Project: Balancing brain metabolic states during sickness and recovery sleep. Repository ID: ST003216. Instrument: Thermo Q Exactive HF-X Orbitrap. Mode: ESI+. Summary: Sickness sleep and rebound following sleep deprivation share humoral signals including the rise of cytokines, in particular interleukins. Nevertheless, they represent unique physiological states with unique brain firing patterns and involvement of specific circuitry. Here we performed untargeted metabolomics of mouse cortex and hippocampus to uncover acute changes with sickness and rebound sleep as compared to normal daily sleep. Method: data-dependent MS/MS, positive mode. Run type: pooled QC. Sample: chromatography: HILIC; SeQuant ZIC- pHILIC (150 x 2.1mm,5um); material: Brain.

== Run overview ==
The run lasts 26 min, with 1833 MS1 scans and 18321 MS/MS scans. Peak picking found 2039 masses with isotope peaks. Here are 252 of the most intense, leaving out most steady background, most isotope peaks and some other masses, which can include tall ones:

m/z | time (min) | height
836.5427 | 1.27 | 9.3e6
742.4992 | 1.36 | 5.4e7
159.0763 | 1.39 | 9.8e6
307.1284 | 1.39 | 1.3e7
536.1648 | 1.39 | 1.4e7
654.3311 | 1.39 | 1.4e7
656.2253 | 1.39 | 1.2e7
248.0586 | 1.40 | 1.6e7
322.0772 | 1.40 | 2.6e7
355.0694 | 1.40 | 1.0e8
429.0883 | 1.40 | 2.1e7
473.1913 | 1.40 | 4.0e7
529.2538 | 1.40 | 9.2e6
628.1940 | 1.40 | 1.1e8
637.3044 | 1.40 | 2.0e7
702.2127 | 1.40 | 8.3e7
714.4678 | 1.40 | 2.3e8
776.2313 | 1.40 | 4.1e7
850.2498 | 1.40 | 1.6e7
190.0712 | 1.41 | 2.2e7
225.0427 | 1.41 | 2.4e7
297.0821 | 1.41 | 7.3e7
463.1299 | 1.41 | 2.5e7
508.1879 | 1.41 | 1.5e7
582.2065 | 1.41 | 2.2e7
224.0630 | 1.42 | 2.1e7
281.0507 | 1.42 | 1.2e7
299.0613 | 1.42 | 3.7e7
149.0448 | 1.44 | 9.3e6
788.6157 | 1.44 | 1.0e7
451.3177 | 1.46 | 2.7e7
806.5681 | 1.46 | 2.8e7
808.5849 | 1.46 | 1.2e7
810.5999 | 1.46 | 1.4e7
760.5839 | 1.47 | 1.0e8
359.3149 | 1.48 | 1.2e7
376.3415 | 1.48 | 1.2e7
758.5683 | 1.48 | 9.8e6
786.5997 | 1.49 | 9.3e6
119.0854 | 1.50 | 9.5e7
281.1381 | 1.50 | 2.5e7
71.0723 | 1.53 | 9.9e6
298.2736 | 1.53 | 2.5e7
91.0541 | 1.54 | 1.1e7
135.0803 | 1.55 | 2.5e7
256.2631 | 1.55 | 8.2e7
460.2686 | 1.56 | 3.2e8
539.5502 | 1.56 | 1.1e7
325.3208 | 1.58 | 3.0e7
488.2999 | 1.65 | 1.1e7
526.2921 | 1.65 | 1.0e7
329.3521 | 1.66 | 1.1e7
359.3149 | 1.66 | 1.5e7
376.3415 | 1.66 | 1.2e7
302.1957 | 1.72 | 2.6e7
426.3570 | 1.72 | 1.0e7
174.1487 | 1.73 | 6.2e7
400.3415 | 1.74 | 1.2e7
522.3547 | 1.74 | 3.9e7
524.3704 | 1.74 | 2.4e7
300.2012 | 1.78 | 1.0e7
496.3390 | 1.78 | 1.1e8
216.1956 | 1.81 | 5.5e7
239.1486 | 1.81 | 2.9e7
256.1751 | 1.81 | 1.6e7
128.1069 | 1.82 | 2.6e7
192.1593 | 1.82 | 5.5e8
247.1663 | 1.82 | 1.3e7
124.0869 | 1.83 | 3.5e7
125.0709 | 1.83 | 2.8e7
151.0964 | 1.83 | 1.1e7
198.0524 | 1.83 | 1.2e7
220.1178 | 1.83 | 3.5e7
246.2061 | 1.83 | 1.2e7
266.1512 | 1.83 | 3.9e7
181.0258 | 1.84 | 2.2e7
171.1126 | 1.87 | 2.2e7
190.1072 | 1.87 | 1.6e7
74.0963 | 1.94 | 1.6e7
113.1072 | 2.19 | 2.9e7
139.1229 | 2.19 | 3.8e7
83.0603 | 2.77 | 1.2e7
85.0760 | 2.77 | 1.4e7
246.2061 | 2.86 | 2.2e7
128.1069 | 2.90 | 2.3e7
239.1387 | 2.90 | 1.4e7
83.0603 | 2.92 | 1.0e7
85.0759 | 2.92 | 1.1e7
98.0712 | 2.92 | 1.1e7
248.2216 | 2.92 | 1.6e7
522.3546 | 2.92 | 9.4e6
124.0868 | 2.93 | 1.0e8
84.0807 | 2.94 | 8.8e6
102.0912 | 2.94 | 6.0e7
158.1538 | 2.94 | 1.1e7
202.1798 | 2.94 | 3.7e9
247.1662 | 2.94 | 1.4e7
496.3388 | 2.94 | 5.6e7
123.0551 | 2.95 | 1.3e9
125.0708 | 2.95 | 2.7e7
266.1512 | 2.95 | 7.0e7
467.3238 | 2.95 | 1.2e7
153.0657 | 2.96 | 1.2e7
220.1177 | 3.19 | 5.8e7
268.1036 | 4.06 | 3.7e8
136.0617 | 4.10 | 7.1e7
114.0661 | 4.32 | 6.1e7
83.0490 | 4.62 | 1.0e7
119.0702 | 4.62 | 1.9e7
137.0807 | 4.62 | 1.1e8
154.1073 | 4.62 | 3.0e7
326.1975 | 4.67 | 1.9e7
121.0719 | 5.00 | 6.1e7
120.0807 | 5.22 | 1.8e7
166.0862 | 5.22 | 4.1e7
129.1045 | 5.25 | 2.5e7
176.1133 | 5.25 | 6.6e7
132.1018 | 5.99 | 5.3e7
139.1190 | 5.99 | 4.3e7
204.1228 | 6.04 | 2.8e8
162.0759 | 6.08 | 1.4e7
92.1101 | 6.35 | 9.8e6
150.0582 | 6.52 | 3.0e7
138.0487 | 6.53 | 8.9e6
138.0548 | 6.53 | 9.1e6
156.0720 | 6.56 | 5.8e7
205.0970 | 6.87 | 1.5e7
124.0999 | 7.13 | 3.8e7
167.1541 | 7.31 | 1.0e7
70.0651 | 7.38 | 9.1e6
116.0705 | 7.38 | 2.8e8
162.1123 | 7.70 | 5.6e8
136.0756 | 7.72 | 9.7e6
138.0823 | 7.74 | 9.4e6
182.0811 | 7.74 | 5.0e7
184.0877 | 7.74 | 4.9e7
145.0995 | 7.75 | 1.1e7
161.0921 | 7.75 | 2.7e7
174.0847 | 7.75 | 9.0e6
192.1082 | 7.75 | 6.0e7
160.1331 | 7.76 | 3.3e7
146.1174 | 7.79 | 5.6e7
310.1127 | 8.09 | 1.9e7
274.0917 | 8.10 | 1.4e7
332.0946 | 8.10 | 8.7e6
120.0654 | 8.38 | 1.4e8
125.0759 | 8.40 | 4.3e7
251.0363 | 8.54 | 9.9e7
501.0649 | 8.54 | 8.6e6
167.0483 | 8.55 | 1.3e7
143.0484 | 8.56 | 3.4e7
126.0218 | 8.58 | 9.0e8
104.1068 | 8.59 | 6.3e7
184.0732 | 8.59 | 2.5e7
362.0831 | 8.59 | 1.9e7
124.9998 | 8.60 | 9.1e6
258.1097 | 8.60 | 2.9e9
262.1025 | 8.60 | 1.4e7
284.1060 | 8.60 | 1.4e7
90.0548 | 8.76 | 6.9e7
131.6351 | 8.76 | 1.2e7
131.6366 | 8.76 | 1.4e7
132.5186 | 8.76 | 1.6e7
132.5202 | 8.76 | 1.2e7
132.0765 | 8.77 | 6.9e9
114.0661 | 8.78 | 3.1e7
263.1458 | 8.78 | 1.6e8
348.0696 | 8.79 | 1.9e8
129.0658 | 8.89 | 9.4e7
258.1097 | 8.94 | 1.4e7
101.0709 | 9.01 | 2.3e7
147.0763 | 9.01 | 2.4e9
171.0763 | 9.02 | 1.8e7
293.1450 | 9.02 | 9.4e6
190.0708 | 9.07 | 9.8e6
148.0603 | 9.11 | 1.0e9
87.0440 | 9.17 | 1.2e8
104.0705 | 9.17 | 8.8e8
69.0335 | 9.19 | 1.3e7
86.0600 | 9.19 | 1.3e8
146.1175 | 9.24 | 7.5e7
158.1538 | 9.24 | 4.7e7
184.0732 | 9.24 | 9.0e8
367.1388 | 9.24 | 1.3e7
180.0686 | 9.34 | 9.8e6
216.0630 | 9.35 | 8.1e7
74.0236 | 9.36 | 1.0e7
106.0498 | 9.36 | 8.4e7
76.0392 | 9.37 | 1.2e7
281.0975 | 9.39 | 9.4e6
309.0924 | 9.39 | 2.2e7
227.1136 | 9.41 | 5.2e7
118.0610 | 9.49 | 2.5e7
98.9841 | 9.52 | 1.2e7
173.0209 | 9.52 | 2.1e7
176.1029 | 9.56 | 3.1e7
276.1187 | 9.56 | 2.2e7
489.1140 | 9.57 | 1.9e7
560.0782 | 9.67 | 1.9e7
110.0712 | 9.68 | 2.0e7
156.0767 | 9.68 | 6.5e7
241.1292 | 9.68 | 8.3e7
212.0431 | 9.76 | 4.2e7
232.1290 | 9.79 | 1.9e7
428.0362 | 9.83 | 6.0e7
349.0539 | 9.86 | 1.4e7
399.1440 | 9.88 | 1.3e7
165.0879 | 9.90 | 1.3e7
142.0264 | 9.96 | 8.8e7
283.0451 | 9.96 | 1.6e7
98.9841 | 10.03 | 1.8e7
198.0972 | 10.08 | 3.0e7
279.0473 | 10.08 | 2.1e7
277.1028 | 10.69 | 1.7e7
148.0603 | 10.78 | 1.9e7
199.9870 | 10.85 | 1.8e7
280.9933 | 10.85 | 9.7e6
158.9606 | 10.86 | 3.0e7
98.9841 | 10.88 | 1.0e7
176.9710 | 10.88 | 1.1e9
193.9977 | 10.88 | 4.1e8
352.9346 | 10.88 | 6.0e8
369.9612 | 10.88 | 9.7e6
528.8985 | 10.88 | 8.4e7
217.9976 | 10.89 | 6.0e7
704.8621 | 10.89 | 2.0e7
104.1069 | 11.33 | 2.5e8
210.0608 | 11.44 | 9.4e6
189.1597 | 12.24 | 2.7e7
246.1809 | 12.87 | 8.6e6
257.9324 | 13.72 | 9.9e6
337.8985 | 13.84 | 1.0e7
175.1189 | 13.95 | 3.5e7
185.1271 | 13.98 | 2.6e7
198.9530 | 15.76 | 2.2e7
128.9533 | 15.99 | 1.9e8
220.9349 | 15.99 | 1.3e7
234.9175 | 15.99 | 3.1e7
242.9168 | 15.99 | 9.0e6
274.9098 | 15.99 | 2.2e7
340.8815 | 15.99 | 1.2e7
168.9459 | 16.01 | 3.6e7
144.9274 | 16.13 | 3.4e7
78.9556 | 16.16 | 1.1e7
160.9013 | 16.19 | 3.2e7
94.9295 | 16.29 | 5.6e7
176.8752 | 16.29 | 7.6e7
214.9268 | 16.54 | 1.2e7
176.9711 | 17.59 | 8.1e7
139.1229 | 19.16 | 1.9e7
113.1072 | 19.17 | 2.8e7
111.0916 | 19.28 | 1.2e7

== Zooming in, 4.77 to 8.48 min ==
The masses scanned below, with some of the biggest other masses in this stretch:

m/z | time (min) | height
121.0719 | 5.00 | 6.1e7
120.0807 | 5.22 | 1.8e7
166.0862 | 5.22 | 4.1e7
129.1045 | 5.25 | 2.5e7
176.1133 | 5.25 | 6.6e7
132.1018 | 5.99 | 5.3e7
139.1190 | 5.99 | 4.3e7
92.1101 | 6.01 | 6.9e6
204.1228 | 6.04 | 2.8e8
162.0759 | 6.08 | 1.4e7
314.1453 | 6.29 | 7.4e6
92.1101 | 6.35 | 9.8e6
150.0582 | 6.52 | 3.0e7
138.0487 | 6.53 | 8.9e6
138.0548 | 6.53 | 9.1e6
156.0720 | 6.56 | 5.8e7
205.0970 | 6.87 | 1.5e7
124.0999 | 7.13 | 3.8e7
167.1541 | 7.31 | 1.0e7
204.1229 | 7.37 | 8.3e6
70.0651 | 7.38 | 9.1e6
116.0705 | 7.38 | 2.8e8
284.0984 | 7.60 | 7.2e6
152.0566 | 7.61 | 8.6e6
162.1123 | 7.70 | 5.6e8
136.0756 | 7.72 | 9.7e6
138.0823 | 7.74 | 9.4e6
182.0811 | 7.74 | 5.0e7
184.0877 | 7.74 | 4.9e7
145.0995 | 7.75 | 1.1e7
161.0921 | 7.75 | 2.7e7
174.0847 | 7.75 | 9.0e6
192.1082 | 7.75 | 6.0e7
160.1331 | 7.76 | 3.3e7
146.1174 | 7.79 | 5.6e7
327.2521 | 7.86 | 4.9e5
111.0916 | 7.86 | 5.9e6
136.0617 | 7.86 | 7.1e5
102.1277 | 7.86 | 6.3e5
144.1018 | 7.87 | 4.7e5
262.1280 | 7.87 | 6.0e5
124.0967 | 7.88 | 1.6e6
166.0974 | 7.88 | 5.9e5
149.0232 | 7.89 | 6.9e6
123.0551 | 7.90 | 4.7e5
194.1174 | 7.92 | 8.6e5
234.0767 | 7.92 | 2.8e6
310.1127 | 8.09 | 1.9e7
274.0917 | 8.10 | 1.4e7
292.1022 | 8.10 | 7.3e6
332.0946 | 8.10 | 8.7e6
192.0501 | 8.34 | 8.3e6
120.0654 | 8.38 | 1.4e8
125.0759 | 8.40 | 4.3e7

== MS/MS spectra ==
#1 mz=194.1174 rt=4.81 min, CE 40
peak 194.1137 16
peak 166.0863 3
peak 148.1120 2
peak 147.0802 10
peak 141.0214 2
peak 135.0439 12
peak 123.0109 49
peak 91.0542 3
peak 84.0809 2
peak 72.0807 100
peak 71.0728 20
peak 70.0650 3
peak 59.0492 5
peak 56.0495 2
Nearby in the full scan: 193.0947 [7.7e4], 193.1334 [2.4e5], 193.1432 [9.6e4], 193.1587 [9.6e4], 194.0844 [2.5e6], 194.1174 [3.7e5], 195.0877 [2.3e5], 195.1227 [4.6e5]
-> Fragments with one fitting formula: 72.0807 C4H10N+. No confident formula. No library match. The spectrum may be mixed.

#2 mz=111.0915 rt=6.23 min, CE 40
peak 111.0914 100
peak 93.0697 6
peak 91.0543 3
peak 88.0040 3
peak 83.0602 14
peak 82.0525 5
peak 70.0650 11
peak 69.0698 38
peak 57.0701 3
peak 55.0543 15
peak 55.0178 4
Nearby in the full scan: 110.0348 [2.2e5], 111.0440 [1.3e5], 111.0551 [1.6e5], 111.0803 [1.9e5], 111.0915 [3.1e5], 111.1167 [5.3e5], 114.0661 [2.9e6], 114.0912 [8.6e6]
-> Ion formula C6H11N2+; adduct and structure open. (p = 1.00).
Fragment ions:
55.0543 C4H7+
57.0701 C4H9+
69.0698 C5H9+
70.0650 C4H8N+
83.0602 C4H7N2+
111.0914 precursor

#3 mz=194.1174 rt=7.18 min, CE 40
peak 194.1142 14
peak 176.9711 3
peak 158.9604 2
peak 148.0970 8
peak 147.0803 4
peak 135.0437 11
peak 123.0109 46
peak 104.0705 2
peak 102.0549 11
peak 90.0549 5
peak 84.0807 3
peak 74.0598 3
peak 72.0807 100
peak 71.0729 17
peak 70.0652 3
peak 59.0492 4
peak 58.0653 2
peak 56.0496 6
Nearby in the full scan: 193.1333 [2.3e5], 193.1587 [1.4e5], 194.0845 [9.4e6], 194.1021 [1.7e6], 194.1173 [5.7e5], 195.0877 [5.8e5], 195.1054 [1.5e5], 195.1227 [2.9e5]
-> Fragments with one fitting formula: 102.0549 C4H8NO2+, 72.0807 C4H10N+, 56.0496 C3H6N+. No confident formula. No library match. The spectrum may be mixed.

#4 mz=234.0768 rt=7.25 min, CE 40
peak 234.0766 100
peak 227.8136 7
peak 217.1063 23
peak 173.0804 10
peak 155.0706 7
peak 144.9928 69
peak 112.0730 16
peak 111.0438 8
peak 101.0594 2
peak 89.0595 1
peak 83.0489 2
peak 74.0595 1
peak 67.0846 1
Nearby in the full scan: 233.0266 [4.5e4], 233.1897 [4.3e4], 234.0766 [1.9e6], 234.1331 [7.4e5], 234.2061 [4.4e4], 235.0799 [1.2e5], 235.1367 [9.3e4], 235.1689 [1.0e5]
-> Ion C7H17NNaO4S+, likely [M+Na]+ of C7H17NO4S; structure open. (p = 0.76). Class: Organic sulfonic acids and derivatives.
Fragment ions:
111.0438 C6H7O2+
112.0730 C4H11NNaO+
144.9928 C3H6NaO3S+
234.0766 precursor
Ranked candidates for C7H17NO4S [M+Na]+:
C[N+](C)(CCO)CCCS(=O)(=O)[O-] 35%
something else 65%

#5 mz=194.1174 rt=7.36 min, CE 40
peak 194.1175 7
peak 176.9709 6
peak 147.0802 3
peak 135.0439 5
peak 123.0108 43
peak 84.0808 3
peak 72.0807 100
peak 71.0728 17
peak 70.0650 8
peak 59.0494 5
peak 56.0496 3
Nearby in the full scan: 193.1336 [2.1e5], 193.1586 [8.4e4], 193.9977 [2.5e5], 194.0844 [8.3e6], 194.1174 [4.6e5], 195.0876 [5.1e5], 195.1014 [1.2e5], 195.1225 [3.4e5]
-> Fragments with one fitting formula: 72.0807 C4H10N+, 70.0650 C4H8N+. No confident formula. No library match. The spectrum may be mixed.

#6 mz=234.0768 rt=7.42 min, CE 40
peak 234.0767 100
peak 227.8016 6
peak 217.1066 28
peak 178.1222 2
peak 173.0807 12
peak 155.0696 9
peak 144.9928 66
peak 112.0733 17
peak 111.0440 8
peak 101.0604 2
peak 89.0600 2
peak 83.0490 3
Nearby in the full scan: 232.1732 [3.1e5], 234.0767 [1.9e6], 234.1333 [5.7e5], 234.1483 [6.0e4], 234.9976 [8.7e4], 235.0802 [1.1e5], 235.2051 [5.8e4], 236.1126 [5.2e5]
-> Ion C7H17NNaO4S+, likely [M+Na]+ of C7H17NO4S; structure open. (p = 0.76). Class: Organic sulfonic acids and derivatives.
Fragment ions:
83.0490 C5H7O+
111.0440 C6H7O2+
112.0733 C4H11NNaO+
144.9928 C3H6NaO3S+
234.0767 precursor
Ranked candidates for C7H17NO4S [M+Na]+:
C[N+](C)(CCO)CCCS(=O)(=O)[O-] 35%
something else 65%

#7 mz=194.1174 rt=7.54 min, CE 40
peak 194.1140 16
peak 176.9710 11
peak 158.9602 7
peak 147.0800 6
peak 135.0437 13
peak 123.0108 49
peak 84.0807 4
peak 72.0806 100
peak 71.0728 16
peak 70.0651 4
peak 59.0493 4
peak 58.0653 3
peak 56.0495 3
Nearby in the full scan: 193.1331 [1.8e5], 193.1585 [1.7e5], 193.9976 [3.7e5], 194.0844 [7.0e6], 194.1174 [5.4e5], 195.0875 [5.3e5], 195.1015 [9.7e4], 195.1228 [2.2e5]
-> Fragments with one fitting formula: 72.0806 C4H10N+. No confident formula. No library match. The spectrum may be mixed.

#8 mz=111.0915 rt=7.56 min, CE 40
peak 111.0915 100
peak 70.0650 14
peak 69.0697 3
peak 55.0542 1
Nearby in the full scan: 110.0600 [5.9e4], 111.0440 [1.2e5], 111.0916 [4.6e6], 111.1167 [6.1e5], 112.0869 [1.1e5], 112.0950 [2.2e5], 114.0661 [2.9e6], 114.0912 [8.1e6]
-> Ion formula C6H11N2+; adduct and structure open. (p = 1.00).
Fragment ions:
55.0542 C4H7+
69.0697 C5H9+
70.0650 C4H8N+
111.0915 precursor

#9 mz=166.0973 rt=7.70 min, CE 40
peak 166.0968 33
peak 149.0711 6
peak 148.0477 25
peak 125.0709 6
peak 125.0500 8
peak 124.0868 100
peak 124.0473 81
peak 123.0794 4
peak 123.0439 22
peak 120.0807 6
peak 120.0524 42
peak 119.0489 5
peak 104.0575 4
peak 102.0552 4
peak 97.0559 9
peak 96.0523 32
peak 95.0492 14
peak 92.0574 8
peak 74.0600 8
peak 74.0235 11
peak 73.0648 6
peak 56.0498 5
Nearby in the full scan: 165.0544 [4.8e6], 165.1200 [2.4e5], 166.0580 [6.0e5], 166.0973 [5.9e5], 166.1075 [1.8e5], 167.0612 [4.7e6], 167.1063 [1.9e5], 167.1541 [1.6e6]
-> Ion formula probably C8H12N3O+. Some main peaks are unassigned, so the spectrum may be mixed. The spectrum may be mixed.

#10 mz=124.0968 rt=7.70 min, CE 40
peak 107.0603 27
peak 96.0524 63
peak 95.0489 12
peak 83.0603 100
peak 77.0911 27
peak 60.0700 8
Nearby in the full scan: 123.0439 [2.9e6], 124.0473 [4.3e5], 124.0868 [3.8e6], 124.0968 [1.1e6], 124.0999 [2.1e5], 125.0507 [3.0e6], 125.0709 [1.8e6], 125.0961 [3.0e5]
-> No confident formula. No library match. The spectrum may be mixed.

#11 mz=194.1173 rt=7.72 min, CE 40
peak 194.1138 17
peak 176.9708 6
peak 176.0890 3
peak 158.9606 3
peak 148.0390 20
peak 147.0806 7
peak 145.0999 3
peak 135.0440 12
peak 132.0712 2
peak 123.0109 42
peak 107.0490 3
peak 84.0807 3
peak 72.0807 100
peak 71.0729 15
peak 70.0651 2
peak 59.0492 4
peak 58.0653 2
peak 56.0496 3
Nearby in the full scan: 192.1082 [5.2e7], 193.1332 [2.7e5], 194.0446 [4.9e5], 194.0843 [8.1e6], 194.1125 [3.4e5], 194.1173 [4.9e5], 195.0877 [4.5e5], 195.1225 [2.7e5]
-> Fragments with one fitting formula: 72.0807 C4H10N+. No confident formula. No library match. The spectrum may be mixed.

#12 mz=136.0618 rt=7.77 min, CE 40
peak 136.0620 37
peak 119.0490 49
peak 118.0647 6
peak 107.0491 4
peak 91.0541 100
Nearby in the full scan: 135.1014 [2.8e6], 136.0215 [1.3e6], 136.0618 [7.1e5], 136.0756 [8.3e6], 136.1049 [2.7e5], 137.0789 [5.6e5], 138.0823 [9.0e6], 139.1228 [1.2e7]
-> Fragments with one fitting formula: 91.0541 C7H7+. Commonly read as 91.0541 (benzyl or tropylium), though other structures fit. No confident formula. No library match. The spectrum may be mixed.

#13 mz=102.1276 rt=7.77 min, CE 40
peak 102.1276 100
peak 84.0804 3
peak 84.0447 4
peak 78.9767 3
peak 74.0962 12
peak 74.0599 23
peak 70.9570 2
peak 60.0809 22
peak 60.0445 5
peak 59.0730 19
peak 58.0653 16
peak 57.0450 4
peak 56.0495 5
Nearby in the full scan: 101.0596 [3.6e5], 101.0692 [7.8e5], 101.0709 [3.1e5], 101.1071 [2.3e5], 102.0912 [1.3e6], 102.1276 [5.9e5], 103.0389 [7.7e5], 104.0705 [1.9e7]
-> Ion formula C6H16N+; adduct and structure open. (p = 1.00) Class: Organonitrogen compounds. The spectrum may be mixed.
Fragment ions:
58.0653 C3H8N+
60.0809 C3H10N+
74.0962 C4H12N+
102.1276 precursor

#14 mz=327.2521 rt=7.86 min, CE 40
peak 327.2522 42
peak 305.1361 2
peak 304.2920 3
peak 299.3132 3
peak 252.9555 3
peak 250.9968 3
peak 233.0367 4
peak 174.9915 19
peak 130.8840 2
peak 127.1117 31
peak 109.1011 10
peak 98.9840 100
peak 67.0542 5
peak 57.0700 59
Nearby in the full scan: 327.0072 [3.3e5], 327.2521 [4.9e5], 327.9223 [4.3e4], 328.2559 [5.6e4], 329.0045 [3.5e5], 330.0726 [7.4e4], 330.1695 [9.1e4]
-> Ion formula C19H35O4+; adduct and structure open. May be an in-source fragment.

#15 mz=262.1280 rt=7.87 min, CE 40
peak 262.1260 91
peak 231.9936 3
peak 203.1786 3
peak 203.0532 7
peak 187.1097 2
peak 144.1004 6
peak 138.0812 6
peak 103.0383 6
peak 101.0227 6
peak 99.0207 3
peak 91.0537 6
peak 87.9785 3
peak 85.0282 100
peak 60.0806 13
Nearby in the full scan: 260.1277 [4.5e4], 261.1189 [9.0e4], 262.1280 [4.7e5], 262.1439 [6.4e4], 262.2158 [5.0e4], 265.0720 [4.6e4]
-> Level 3: CAR 4:1;O2 | C11H19NO6 | [M+H]+.
Fragment ions:
60.0806 C3H10N+
85.0282 C4H5O2+
91.0537 C7H7+
101.0227 C4H5O3+
103.0383 C4H7O3+
262.1260 precursor

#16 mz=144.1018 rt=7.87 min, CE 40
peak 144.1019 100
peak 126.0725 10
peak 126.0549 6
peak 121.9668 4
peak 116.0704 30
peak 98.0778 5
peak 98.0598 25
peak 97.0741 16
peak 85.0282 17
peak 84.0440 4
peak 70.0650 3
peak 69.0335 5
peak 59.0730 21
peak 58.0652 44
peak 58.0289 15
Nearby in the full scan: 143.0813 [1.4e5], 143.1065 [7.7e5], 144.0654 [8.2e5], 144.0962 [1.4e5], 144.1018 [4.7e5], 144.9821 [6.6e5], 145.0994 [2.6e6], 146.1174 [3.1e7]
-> Ion formula C7H14NO2+; adduct and structure open. (p = 1.00).
Fragment ions:
58.0289 C2H4NO+
58.0652 C3H8N+
69.0335 C4H5O+
70.0650 C4H8N+
84.0440 C4H6NO+
85.0282 C4H5O2+
98.0598 C5H8NO+
116.0704 C5H10NO2+
144.1019 precursor
Ranked candidates for C7H14NO2 [M]+:
4-(trimethylammonio)but-2-enoate, C[N+](C)(C)CC=CC(=O)O 13%
something else 87%

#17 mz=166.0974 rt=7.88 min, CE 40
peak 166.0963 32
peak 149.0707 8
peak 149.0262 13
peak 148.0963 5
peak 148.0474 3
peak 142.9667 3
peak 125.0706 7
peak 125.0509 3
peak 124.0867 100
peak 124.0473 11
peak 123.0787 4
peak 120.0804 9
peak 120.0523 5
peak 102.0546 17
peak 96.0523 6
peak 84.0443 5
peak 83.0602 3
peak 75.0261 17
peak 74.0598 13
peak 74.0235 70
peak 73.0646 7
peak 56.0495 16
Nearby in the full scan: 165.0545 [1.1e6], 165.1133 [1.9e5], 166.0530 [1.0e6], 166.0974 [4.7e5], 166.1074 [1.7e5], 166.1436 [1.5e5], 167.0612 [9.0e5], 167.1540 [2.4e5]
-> Ion formula probably C8H12N3O+. This scan alone may not settle the call. (p = 0.78) The spectrum may be mixed.
Fragment ions:
56.0495 C3H6N+
73.0646 C4H9O+
74.0598 C3H8NO+
84.0443 C4H6NO+
124.0867 C6H10N3+
125.0706 C6H9N2O+
149.0707 C8H9N2O+
166.0963 precursor

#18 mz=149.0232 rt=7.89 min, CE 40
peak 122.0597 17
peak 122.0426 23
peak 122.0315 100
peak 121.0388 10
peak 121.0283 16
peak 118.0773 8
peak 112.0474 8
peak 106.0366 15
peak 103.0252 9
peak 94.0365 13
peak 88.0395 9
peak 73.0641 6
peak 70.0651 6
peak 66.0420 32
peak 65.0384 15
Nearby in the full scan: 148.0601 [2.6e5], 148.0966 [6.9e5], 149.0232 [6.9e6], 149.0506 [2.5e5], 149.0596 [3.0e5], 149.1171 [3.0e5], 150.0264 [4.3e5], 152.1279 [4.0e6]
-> Ion formula probably C8H5O3+. Some main peaks are unassigned, so the spectrum may be mixed.

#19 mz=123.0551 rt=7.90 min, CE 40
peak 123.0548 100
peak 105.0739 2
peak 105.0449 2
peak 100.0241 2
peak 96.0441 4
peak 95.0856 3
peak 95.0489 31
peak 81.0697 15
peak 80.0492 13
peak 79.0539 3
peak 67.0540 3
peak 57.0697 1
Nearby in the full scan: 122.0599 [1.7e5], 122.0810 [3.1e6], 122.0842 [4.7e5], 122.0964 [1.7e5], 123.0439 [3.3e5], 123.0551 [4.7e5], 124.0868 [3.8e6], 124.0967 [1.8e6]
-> Ion formula C6H7N2O+; adduct and structure open. The spectrum may be mixed.

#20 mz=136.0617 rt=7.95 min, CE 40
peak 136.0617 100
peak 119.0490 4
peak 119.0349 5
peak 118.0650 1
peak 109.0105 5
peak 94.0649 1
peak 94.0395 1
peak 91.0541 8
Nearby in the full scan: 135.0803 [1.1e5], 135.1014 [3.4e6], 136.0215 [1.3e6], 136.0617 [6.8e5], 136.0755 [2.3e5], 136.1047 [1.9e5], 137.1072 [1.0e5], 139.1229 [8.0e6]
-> Ion formula C5H6N5+; adduct and structure open. The spectrum may be mixed.

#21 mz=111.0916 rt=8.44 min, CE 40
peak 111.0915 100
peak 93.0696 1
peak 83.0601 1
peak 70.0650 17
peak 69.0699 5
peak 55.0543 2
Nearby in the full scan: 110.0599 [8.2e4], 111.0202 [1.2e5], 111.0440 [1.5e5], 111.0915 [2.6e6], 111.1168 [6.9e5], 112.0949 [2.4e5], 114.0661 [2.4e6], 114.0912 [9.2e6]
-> Ion formula C6H11N2+; adduct and structure open. (p = 1.00).
Fragment ions:
55.0543 C4H7+
69.0699 C5H9+
70.0650 C4H8N+
83.0601 C4H7N2+
111.0915 precursor

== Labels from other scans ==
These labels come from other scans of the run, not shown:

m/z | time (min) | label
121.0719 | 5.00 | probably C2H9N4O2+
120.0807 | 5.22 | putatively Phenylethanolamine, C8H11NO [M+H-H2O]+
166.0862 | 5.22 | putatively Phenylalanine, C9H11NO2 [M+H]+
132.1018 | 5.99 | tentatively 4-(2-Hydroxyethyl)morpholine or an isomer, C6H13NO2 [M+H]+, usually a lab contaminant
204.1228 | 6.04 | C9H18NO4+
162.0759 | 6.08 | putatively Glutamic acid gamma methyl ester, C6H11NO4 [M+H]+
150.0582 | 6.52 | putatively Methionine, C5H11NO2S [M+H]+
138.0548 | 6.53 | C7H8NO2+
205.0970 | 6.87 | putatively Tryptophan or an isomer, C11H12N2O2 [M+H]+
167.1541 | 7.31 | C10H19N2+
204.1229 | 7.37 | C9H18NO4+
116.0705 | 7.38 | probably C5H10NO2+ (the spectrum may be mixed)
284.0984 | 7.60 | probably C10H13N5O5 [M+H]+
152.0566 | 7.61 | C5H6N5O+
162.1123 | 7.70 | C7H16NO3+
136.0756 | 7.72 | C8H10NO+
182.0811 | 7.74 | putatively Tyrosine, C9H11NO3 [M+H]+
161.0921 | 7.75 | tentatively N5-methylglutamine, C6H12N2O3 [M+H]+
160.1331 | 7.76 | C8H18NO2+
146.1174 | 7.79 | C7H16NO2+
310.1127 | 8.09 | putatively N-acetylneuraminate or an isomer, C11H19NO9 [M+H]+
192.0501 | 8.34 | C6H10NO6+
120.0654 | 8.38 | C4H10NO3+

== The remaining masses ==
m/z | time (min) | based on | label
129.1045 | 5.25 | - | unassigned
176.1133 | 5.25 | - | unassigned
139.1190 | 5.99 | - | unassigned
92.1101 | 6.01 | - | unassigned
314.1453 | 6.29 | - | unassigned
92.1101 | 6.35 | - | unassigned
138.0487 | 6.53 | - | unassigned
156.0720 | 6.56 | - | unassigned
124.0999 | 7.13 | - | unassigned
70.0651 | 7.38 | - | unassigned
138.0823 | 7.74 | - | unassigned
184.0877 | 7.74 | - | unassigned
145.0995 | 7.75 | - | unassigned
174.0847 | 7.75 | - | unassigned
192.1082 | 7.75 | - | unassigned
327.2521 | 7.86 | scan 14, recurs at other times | probably C19H35O4+ (perhaps background, or a peak's tail)
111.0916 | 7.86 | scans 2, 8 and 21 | C6H11N2+
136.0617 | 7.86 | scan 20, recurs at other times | probably C5H6N5+ (the spectrum may be mixed) (perhaps background, or a peak's tail)
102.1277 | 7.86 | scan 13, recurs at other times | C6H16N+ (the spectrum may be mixed) (perhaps background, or a peak's tail)
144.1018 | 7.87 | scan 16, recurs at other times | C7H14NO2+ (perhaps background, or a peak's tail)
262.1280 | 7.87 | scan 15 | CAR 4:1;O2, C11H19NO6 [M+H]+
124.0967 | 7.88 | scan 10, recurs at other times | unassigned (perhaps background, or a peak's tail)
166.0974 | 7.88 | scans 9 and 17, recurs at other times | tentatively C8H12N3O+ (the spectrum may be mixed) (perhaps background, or a peak's tail)
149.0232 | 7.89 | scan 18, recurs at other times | tentatively C8H5O3+ (the spectrum may be mixed) (perhaps background, or a peak's tail)
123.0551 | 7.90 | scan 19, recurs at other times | probably C6H7N2O+ (the spectrum may be mixed) (perhaps background, or a peak's tail)
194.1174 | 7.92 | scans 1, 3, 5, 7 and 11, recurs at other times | unassigned (perhaps background, or a peak's tail)
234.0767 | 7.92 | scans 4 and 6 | probably C7H17NO4S [M+Na]+
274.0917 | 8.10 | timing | probably [M+H-2H2O]+ of the molecule that gives 310.1127 (putatively N-acetylneuraminate or an isomer)
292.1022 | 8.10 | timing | probably [M+H-H2O]+ of the molecule that gives 310.1127 (putatively N-acetylneuraminate or an isomer)
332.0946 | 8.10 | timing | probably [M+Na]+ of the molecule that gives 310.1127 (putatively N-acetylneuraminate or an isomer)
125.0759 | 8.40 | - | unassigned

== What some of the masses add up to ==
- At 8.09 min, 4 masses probably come from one molecule, putatively N-acetylneuraminate or an isomer (C11H19NO9): 310.1127 [M+H]+, 332.0946 [M+Na]+, 292.1022 [M+H-H2O]+ and 274.0917 [M+H-2H2O]+.